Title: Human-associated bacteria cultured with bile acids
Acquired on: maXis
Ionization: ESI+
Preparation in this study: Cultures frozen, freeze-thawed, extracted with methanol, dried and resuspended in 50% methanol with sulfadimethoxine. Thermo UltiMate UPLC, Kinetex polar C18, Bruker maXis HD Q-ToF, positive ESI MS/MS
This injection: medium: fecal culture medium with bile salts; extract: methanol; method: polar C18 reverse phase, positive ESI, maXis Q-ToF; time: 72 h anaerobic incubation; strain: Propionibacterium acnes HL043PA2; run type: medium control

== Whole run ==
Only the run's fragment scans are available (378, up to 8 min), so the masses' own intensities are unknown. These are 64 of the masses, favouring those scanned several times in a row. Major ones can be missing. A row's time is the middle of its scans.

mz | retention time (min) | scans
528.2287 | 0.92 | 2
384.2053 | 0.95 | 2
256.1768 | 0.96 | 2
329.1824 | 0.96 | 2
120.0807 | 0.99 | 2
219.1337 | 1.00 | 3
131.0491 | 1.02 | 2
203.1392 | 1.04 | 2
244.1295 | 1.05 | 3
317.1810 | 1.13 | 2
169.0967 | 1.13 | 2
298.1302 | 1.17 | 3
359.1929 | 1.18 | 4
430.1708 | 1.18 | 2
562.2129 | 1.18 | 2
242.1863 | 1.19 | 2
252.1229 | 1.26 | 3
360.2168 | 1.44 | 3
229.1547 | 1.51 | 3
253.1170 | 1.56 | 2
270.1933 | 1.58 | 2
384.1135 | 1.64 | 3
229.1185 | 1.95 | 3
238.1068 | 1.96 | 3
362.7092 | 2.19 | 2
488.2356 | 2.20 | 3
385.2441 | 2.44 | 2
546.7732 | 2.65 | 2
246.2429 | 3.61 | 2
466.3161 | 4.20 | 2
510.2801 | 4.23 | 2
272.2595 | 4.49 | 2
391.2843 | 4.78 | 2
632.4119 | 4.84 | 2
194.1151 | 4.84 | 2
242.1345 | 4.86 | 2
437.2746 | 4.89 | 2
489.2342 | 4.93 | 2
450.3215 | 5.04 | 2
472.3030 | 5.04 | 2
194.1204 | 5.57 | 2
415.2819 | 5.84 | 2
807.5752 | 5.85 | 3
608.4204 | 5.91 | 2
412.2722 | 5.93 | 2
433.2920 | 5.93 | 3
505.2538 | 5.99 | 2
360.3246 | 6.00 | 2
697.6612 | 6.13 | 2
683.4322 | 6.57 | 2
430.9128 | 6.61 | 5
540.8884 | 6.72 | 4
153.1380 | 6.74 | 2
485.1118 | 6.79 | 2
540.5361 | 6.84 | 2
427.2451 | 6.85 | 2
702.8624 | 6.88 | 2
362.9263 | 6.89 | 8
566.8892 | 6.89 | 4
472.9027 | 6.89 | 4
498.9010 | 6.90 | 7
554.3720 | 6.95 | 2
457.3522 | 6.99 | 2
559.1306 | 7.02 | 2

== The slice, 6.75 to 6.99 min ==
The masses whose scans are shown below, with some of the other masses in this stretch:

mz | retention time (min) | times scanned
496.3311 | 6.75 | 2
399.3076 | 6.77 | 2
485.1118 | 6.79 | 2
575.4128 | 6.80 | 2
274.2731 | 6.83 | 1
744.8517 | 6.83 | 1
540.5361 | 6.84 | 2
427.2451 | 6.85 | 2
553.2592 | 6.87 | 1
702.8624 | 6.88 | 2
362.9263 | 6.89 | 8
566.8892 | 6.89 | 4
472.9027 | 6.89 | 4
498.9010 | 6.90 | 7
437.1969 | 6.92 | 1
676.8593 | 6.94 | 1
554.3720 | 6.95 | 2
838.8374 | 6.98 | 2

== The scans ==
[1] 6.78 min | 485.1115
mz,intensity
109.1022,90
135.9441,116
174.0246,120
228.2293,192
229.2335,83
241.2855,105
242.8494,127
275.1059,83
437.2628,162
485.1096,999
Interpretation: Ion formula probably C23H21F3N2NaO3S+. This ion alone may not settle the call.

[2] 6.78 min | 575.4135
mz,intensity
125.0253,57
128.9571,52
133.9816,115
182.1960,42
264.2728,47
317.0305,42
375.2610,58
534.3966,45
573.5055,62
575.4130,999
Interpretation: No confident formula. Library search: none.

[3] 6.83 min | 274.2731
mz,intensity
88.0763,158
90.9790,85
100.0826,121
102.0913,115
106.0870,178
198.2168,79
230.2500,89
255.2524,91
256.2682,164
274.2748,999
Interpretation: Tentatively Lauryldiethanolamine, CCCCCCCCCCCCN(CCO)CCO or a related isomer (C16H35NO2, [M+H]+).

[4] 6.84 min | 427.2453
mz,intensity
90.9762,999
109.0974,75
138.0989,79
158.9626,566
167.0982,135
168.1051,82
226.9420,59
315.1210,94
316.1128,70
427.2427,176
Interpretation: Ion formula probably C24H36NaO5+. This scan alone may not settle the call. Much of the strong signal is not assigned to this ion.

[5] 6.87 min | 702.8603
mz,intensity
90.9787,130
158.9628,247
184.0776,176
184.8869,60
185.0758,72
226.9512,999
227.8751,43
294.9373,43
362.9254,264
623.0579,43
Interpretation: Reads as salt cluster ion. This scan alone may not settle the call. Confidence 0.79.

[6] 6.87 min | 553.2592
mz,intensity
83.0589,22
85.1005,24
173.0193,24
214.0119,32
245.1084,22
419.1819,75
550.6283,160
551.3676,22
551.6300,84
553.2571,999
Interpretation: Small ions: 85.1005 C6H13+. No confident formula. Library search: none.

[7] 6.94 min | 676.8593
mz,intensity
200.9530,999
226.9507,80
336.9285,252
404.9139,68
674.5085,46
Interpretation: Reads as inorganic or metal-containing ion. Confidence 0.80.

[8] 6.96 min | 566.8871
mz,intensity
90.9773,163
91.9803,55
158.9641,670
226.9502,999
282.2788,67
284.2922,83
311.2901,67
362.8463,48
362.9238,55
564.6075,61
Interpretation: Reads as salt cluster ion. Confidence 0.80.

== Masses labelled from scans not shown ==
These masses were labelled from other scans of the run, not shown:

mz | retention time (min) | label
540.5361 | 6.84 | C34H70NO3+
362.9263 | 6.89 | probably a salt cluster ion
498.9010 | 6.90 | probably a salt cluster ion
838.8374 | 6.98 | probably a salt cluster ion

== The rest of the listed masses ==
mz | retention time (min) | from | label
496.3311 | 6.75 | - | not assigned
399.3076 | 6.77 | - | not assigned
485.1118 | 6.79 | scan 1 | tentatively C23H21F3N2NaO3S+
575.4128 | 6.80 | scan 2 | not assigned
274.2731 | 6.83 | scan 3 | tentatively Lauryldiethanolamine or an isomer, C16H35NO2 [M+H]+, usually a lab contaminant
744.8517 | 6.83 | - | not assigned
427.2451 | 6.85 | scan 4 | tentatively C24H36NaO5+ (the spectrum may be mixed)
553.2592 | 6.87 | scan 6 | not assigned
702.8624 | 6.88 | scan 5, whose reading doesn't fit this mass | not assigned
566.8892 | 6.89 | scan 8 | probably a salt cluster ion
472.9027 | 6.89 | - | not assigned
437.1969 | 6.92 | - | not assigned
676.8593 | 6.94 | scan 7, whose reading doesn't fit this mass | not assigned
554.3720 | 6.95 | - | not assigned